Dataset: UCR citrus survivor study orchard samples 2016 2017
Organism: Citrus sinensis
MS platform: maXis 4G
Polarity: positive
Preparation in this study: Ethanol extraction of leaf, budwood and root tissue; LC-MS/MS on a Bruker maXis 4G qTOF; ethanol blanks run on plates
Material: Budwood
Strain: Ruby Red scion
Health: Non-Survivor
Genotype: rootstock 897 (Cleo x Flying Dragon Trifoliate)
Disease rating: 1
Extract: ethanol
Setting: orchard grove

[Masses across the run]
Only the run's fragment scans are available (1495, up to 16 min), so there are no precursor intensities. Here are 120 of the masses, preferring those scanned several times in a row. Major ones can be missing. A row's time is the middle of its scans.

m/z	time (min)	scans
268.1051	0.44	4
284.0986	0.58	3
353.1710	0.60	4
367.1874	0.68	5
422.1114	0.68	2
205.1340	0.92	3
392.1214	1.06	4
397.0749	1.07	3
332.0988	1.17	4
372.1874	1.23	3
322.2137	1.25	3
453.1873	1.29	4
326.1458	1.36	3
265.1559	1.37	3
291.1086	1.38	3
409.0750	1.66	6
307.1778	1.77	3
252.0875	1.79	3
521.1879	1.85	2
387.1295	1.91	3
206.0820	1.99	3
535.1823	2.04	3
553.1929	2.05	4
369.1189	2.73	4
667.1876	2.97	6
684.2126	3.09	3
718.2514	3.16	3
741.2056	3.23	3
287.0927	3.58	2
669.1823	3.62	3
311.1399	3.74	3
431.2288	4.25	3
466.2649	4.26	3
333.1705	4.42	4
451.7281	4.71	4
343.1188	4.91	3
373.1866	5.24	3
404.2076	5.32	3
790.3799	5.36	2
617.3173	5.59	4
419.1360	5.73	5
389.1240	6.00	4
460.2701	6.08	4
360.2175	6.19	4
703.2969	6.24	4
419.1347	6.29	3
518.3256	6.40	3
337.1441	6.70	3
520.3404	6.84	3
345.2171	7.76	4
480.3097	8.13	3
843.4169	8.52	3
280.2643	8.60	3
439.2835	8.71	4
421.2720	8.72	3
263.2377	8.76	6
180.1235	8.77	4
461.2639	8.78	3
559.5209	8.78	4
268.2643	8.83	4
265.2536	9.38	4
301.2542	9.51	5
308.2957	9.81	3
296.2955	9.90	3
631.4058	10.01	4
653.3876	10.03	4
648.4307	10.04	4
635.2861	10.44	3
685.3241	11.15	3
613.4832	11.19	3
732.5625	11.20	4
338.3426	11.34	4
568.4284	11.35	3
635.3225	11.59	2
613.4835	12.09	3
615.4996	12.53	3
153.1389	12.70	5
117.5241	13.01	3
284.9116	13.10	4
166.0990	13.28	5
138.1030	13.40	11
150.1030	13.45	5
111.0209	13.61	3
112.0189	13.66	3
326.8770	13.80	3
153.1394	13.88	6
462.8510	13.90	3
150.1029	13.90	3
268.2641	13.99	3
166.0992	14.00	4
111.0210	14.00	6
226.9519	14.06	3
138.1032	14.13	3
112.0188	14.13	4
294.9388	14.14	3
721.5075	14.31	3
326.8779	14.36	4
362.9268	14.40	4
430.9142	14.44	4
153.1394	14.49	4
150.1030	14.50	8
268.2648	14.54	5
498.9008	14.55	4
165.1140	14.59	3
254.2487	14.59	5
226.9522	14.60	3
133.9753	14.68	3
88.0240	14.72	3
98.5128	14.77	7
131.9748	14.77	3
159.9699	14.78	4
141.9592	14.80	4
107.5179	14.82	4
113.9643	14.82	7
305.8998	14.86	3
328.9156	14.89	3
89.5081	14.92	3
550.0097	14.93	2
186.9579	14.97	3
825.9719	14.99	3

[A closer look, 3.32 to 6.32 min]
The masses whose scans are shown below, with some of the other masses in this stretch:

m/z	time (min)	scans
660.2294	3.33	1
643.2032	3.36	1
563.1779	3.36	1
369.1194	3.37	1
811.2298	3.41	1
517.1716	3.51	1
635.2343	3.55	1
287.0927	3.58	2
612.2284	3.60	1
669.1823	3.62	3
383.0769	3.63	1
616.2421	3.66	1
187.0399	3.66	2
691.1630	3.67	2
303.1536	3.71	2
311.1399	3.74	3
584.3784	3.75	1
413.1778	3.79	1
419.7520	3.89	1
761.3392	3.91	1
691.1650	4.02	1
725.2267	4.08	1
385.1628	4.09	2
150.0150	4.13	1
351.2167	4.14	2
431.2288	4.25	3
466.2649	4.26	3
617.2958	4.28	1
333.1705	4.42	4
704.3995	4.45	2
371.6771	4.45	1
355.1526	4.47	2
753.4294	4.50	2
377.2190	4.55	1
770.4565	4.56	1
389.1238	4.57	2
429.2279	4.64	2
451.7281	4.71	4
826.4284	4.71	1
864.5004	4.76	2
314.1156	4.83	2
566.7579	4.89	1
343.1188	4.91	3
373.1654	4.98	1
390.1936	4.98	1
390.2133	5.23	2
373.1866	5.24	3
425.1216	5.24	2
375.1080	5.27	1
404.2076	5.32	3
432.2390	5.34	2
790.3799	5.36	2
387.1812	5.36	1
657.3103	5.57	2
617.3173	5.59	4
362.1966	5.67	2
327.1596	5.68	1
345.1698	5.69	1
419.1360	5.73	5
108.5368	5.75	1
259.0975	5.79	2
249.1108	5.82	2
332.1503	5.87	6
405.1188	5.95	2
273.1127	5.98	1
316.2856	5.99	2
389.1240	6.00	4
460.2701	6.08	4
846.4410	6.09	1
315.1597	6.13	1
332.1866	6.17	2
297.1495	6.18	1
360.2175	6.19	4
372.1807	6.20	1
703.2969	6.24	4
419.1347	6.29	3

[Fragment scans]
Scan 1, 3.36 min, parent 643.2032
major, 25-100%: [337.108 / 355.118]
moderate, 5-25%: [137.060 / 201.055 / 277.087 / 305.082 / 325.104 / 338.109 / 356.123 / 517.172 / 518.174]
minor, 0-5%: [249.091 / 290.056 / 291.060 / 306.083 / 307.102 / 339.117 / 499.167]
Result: The ion is C32H35O14+. Estimated probability 0.98. Class: 2-arylbenzofuran flavonoids.
Annotated peaks:
  137.060 C8H9O2+
  201.055 C12H9O3+
  249.091 C17H13O2+
  277.087 C18H13O3+
  305.082 C19H13O4+
  337.108 C20H17O5+
  339.117 C27H15+
  355.118 C20H19O6+
  517.172 C26H29O11+ (loss of C6H6O3)

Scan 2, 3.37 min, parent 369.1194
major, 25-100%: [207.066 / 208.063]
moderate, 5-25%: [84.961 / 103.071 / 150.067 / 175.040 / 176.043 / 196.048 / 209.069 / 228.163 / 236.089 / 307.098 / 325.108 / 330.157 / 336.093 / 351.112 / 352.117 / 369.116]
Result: The ion is C17H21O9+. Estimated probability 0.92.
Annotated peaks:
  175.040 C10H7O3+ (loss of C7H14O6)
  207.066 C11H11O4+ (loss of C6H10O5)
  369.116 C17H21O9+ (precursor)

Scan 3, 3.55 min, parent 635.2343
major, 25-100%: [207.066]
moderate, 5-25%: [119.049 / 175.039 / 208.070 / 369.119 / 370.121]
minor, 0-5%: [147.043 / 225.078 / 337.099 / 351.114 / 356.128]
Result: Tentative composition C31H39O14+. Estimated probability 0.60.
Annotated peaks:
  119.049 C8H7O+
  175.039 C10H7O3+
  207.066 C11H11O4+
  337.099 C9H21O13+
  369.119 C17H21O9+

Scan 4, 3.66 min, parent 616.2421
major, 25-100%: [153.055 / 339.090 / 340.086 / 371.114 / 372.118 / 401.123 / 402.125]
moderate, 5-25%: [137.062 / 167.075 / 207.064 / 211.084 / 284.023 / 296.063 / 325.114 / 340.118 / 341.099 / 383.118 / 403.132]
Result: Tentative composition C31H38NO12+. Another ion of the same compound would help confirm this.

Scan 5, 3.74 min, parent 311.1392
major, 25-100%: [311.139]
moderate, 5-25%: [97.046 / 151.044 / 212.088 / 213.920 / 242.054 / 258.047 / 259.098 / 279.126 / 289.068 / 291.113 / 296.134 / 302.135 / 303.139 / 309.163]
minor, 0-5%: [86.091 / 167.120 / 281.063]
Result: Tentative composition C18H19N2O3+. This scan alone may not settle the call.

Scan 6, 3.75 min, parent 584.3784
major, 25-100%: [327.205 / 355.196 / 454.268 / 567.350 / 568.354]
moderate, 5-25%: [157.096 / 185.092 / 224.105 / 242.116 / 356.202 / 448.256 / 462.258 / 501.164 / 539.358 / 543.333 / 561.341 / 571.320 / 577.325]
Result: Tentative composition C27H50N7O7+. Another ion of the same compound would help confirm this.

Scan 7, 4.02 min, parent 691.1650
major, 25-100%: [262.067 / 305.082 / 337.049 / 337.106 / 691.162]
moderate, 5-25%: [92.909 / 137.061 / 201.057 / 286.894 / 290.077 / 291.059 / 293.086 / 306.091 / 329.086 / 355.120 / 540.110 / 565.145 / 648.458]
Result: Unassigned.

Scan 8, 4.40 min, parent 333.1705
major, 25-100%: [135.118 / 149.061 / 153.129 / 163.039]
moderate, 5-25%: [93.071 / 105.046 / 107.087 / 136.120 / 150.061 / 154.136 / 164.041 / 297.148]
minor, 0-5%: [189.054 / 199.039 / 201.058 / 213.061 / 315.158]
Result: The ion is C19H25O5+. Another ion of the same compound would help confirm this. Estimated probability 0.96.
Annotated peaks:
  93.071 C7H9+
  135.118 C10H15+ (loss of C9H10O5)
  163.039 C9H7O3+ (loss of C10H18O2)

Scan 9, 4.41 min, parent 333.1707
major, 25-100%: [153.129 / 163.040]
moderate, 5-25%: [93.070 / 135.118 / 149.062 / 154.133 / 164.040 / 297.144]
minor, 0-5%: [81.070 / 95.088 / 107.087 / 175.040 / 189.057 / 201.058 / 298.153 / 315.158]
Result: The ion is C19H25O5+. Another ion of the same compound would help confirm this. Estimated probability 0.98.
Annotated peaks:
  93.070 C7H9+
  135.118 C10H15+ (loss of C9H10O5)
  153.129 C10H17O+ (loss of C9H8O4)
  163.040 C9H7O3+ (loss of C10H18O2)

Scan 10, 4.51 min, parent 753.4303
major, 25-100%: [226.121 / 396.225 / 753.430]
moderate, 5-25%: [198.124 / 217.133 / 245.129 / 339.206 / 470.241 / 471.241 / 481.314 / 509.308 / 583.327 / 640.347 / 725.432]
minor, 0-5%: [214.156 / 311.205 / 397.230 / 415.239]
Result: The ion is C38H57N8O8+. Estimated probability 0.97. Class: Carboxylic acids and derivatives.
Annotated peaks:
  198.124 C9H16N3O2+
  214.156 C10H20N3O2+
  226.121 C10H16N3O3+
  245.129 C12H15N5O+•
  311.205 C10H27N6O5+
  339.206 C17H23N8+
  640.347 C32H46N7O7+ (loss of C6H11NO)
  753.430 C38H57N8O8+ (precursor)

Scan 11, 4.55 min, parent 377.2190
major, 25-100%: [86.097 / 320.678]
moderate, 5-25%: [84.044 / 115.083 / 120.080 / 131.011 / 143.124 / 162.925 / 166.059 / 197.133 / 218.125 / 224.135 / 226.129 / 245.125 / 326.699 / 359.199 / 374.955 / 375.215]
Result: Fragments with one fitting formula: 86.097 C5H12N+, 84.044 C4H6NO+. Commonly read as 86.097 (leucine or isoleucine immonium), 84.044 (glutamate or glutamine fragment), though other structures fit.

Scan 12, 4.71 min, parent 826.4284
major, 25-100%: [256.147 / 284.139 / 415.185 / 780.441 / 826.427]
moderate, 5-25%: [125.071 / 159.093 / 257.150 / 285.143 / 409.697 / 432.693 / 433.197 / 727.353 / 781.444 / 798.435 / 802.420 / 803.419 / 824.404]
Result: Mass differences fit CO to 798.435. Fragments with one fitting formula: 159.093 C10H11N2+. Commonly read as 159.093 (tryptophan immonium), though other structures fit.

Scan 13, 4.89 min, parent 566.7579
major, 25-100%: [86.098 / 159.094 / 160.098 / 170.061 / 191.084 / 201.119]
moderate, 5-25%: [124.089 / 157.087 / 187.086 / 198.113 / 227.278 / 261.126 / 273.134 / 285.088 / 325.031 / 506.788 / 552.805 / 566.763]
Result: Fragments with one fitting formula: 157.087 C8H13O3+.

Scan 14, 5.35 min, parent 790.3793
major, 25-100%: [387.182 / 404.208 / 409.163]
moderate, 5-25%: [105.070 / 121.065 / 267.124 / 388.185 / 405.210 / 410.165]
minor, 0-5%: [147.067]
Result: Likely formula C22H26O6 ([2M+NH4]+, ion C44H56NO12+). Another ion of the same compound would help confirm this. Estimated probability 0.76.
Annotated peaks:
  105.070 C8H9+
  121.065 C8H9O+
  267.124 C14H19O5+
  387.182 C22H27O6+
  404.208 C22H30NO6+

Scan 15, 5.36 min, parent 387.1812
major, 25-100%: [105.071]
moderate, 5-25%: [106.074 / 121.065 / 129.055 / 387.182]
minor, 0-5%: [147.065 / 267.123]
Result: Appears at about the same time as scan 14, and together they fit one molecule, C22H26O6, as [2M+NH4]+ there and [M+H]+ here. [M+H]+ of C22H26O6; best candidate, uncertain: Cc1ccc(C2OC3COC(c4ccc(C)cc4)OC3C(C(O)CO)O2)cc1. Estimated probability 0.51.
Annotated peaks:
  105.071 C8H9+
  121.065 C8H9O+
  129.055 C6H9O3+
  387.182 C22H27O6+ (precursor)
Structure candidates for C22H26O6 [M+H]+, most likely first:
  Cc1ccc(C2OC3COC(c4ccc(C)cc4)OC3C(C(O)CO)O2)cc1 (0.51)
  Cc1ccc(C2OCC(C3OC(c4ccc(C)cc4)OC3C(O)CO)O2)cc1 (0.05)
  Cc1ccc(C2OCC(C(O)C(O)C3COC(c4ccc(C)cc4)O3)O2)cc1 (0.04)
  none of these (0.40)

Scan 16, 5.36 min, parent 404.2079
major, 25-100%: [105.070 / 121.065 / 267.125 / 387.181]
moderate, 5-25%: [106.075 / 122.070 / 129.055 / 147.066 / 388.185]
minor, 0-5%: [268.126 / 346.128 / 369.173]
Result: Elutes with scan 15, and the two masses fit one molecule, C22H26O6, as [M+H]+ there and [M+NH4]+ here. The ion is then C22H30NO6+.
Annotated peaks:
  105.070 C8H9+
  121.065 C8H9O+
  129.055 C6H9O3+
  147.066 C6H11O4+
  267.125 C14H19O5+ (loss of C8H11NO)
  387.181 C22H27O6+ (loss of NH3)
Structure candidates for C22H26O6 [M+NH4]+, most likely first:
  Cc1ccc(C2OC3COC(c4ccc(C)cc4)OC3C(C(O)CO)O2)cc1 (0.47)
  Cc1cccc(C2OC3COC(c4cccc(C)c4)OC3C(C(O)CO)O2)c1 (0.06)
  Cc1ccccc1C1OC2COC(c3ccccc3C)OC2C(C(O)CO)O1 (0.05)
  Cc1ccc(C2OCC(C3OC(c4ccc(C)cc4)OC3C(O)CO)O2)cc1 (0.04)
  none of these (0.38)

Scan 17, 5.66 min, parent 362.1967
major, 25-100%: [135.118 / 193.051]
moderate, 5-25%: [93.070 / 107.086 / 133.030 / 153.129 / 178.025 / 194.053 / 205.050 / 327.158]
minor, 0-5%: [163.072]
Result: Likely formula C20H24O5 ([M+NH4]+, ion C20H28NO5+). Estimated probability 0.99. Class: Coumarins and derivatives.
Annotated peaks:
  93.070 C7H9+
  107.086 C8H11+
  133.030 C8H5O2+
  135.118 C10H15+
  153.129 C10H17O+
  193.051 C10H9O4+ (loss of C10H19NO)
  205.050 C11H9O4+ (loss of C9H19NO)

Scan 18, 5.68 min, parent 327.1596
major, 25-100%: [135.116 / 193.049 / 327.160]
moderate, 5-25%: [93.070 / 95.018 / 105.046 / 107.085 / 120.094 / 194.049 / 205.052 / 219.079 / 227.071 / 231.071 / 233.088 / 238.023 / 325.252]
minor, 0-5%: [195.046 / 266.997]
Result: Elutes with scan 17, and the two masses fit one molecule, C20H24O5, as [M+NH4]+ there and [M+H-H2O]+ here. So this ion is probably C20H23O4+.

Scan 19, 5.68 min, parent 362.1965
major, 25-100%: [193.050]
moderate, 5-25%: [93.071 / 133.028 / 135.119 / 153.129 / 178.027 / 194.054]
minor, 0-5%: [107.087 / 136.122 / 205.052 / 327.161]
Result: Tentative composition C20H28NO5+. This scan alone may not settle the call. Estimated probability 0.89.
Annotated peaks:
  93.071 C7H9+
  107.087 C8H11+
  153.129 C10H17O+
  193.050 C10H9O4+ (loss of C10H19NO)
  327.161 C20H23O4+ (loss of H2O + NH3)

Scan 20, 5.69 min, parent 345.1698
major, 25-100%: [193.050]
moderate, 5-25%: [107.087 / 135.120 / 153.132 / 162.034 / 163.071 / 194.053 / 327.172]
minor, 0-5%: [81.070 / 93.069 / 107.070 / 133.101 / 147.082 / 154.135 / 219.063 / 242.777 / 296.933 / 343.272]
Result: Elutes with scan 17, and the two masses fit one molecule, C20H24O5, as [M+NH4]+ there and [M+H]+ here. So this ion is probably C20H25O5+.
Annotated peaks:
  81.070 C6H9+
  193.050 C10H9O4+ (loss of C10H16O)

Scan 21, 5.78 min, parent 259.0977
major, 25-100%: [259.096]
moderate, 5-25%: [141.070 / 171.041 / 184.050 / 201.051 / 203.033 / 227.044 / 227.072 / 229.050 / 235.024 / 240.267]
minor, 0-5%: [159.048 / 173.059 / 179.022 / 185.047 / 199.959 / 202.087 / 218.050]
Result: Mass differences fit CH4O to 227.072.

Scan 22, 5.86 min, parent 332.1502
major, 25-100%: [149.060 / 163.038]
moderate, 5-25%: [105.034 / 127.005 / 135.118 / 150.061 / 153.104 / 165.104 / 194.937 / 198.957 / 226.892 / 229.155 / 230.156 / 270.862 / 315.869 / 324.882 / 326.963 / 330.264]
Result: The ion is C18H22NO5+. Estimated probability 0.95.
Annotated peaks:
  105.034 C7H5O+
  135.118 C10H15+ (loss of C8H7NO5)
  149.060 C9H9O2+ (loss of C9H13NO3)

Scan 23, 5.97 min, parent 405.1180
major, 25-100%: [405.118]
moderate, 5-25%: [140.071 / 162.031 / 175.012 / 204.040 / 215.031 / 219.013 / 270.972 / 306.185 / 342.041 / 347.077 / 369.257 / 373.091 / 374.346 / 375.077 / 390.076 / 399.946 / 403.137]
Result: The ion is C20H21O9+. This scan alone may not settle the call.

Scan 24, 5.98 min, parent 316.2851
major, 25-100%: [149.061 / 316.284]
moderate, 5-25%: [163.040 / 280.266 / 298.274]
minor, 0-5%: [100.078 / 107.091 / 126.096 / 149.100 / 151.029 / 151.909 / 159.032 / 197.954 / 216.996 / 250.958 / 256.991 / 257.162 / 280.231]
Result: Tentative composition C18H38NO3+.

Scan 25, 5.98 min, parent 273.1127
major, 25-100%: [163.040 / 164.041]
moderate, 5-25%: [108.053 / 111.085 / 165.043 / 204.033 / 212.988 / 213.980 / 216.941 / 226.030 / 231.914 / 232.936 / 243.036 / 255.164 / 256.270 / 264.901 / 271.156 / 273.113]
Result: The ion is C16H17O4+. This scan alone may not settle the call. Much of the strong signal is not assigned to this ion.

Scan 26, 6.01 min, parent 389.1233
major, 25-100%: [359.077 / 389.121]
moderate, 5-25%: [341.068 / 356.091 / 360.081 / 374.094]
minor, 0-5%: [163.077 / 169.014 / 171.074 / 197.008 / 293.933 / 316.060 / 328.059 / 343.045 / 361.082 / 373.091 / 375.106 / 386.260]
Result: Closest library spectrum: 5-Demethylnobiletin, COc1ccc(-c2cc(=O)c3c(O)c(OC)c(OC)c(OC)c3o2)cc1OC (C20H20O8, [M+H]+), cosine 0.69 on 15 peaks; too weak to name it.

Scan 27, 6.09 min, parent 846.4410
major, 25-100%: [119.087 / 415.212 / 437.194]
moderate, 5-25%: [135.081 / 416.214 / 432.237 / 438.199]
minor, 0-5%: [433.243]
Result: Tentative composition C48H64NO12+. Another ion of the same compound would help confirm this.

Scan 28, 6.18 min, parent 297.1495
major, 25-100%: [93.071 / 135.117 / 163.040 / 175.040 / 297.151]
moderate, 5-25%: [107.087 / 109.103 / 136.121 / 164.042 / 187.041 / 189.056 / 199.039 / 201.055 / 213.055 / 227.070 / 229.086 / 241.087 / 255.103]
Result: The ion is C19H21O3+. Estimated probability 1.00. Class: Prenol lipids.
Annotated peaks:
  93.071 C7H9+
  107.087 C8H11+ (loss of C11H10O3)
  109.103 C8H13+ (loss of C11H8O3)
  135.117 C10H15+ (loss of C9H6O3)
  163.040 C9H7O3+ (loss of C10H14)
  175.040 C10H7O3+ (loss of C9H14)
  189.056 C11H9O3+ (loss of C8H12)
  199.039 C12H7O3+ (loss of C7H14)
  201.055 C12H9O3+ (loss of C7H12)
  213.055 C13H9O3+ (loss of C6H12)
  241.087 C15H13O3+ (loss of C4H8)
  255.103 C16H15O3+ (loss of C3H6)
  297.151 C19H21O3+ (precursor)

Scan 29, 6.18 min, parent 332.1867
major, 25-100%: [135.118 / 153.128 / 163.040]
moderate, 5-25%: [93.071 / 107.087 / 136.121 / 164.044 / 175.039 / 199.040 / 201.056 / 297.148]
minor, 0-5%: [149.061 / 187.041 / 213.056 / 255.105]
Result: Likely formula C19H22O4 ([M+NH4]+, ion C19H26NO4+). Estimated probability 0.99.
Annotated peaks:
  93.071 C7H9+
  107.087 C8H11+
  135.118 C10H15+ (loss of C9H11NO4)
  149.061 C9H9O2+ (loss of C10H17NO2)
  153.128 C10H17O+ (loss of C9H9NO3)
  163.040 C9H7O3+ (loss of C10H19NO)
  175.039 C10H7O3+ (loss of C9H19NO)
  201.056 C12H9O3+ (loss of C7H17NO)
Structure candidates for C19H22O4 [M+NH4]+, most likely first:
  CC(=CCOc1ccc2ccc(=O)oc2c1)CCC1OC1(C)C (0.10)
  C=C(C)C(O)CCC(C)=CCOc1ccc2ccc(=O)oc2c1 (0.03)
  none of these (0.87)

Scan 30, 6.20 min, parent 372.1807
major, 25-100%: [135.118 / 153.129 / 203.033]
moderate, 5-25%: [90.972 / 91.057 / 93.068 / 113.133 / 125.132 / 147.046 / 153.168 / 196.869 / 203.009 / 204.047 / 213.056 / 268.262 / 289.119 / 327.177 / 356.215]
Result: The ion is C21H26NO5+. This scan alone may not settle the call.

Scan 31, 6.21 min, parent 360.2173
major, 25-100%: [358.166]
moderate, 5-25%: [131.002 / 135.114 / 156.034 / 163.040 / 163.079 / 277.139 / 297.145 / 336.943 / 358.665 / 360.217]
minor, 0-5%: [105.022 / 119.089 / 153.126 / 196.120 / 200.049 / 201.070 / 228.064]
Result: Tentative composition C21H30NO4+. This scan alone may not settle the call. Much of the strong signal is not assigned to this ion.

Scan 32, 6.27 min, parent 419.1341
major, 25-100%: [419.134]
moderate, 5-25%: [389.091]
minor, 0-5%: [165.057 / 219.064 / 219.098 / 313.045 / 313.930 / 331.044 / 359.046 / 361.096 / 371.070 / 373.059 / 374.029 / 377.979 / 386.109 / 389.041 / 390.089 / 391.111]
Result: The ion is C21H23O9+. This scan alone may not settle the call.

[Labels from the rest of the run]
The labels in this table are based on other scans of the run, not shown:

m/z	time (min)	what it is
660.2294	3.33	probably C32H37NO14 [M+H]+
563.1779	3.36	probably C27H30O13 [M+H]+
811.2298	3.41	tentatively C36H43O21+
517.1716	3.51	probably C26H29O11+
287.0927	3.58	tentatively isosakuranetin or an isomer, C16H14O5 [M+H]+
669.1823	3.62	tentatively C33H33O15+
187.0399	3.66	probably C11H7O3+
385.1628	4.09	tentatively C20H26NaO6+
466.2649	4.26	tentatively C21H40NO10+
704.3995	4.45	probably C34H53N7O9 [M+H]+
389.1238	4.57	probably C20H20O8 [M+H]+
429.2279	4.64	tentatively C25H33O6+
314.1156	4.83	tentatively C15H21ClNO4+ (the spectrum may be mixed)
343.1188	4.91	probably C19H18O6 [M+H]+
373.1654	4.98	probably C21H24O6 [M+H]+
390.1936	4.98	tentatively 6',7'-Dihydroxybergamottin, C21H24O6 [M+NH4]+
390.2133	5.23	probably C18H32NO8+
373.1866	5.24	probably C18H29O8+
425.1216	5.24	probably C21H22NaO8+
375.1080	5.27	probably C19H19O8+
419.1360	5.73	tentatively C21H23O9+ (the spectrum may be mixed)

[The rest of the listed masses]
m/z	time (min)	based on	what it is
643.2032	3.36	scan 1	C32H35O14+
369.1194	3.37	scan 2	C17H21O9+
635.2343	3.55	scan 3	tentatively C31H39O14+
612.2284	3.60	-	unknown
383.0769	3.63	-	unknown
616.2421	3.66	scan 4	tentatively C31H38NO12+
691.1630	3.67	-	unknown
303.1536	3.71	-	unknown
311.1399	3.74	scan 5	tentatively C18H19N2O3+
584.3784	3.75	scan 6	tentatively C27H50N7O7+
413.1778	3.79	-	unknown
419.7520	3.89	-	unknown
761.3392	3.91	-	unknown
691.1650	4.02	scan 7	unknown
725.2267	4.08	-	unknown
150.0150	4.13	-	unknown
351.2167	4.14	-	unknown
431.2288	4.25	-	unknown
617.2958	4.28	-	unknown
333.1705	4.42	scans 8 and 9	probably C19H25O5+
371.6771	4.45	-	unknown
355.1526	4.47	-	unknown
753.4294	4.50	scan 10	C38H57N8O8+
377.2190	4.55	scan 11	unknown
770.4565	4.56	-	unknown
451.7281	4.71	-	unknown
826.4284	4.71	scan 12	unknown
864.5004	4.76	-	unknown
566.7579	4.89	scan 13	unknown
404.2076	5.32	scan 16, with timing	probably [M+NH4]+ of the molecule that gives 387.1812 (C22H26O6)
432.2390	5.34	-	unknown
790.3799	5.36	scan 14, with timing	probably [2M+NH4]+ of the molecule that gives 387.1812 (C22H26O6)
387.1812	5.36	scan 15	tentatively Cc1ccc(C2OC3COC(c4ccc(C)cc4)OC3C(C(O)CO)O2)cc1, C22H26O6 [M+H]+
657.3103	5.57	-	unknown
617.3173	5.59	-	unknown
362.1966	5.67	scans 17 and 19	probably C20H24O5 [M+NH4]+
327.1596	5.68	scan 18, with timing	probably [M+H-H2O]+ of the molecule that gives 362.1966 (C20H24O5)
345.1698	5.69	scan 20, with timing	probably [M+H]+ of the molecule that gives 362.1966 (C20H24O5)
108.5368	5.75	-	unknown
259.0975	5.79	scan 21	unknown
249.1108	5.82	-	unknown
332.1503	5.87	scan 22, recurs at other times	C18H22NO5+ (perhaps background, or a peak's tail)
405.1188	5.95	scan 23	probably C20H21O9+
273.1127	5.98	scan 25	probably C16H17O4+ (the spectrum may be mixed)
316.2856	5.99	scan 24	tentatively C18H38NO3+
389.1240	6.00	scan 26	unknown
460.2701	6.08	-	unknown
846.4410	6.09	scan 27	tentatively C48H64NO12+
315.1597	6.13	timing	probably [M+H]+ of the molecule that gives 332.1866 (C19H22O4)
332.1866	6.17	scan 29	probably C19H22O4 [M+NH4]+
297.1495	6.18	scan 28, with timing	probably [M+H-H2O]+ of the molecule that gives 332.1866 (C19H22O4)
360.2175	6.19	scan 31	tentatively C21H30NO4+ (the spectrum may be mixed)
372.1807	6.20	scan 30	probably C21H26NO5+
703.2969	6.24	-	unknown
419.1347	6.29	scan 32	probably C21H23O9+

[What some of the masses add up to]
- At 5.36 min, 3 masses probably come from one molecule, tentatively Cc1ccc(C2OC3COC(c4ccc(C)cc4)OC3C(C(O)CO)O2)cc1 (C22H26O6): 387.1812 [M+H]+, 404.2076 [M+NH4]+ and 790.3799 [2M+NH4]+.
- At 5.67 min, 3 masses probably come from one molecule, C20H24O5: 362.1966 [M+NH4]+, 345.1698 [M+H]+ and 327.1596 [M+H-H2O]+.
- At 6.17 min, 3 masses probably come from one molecule, C19H22O4: 332.1866 [M+NH4]+, 315.1597 [M+H]+ and 297.1495 [M+H-H2O]+.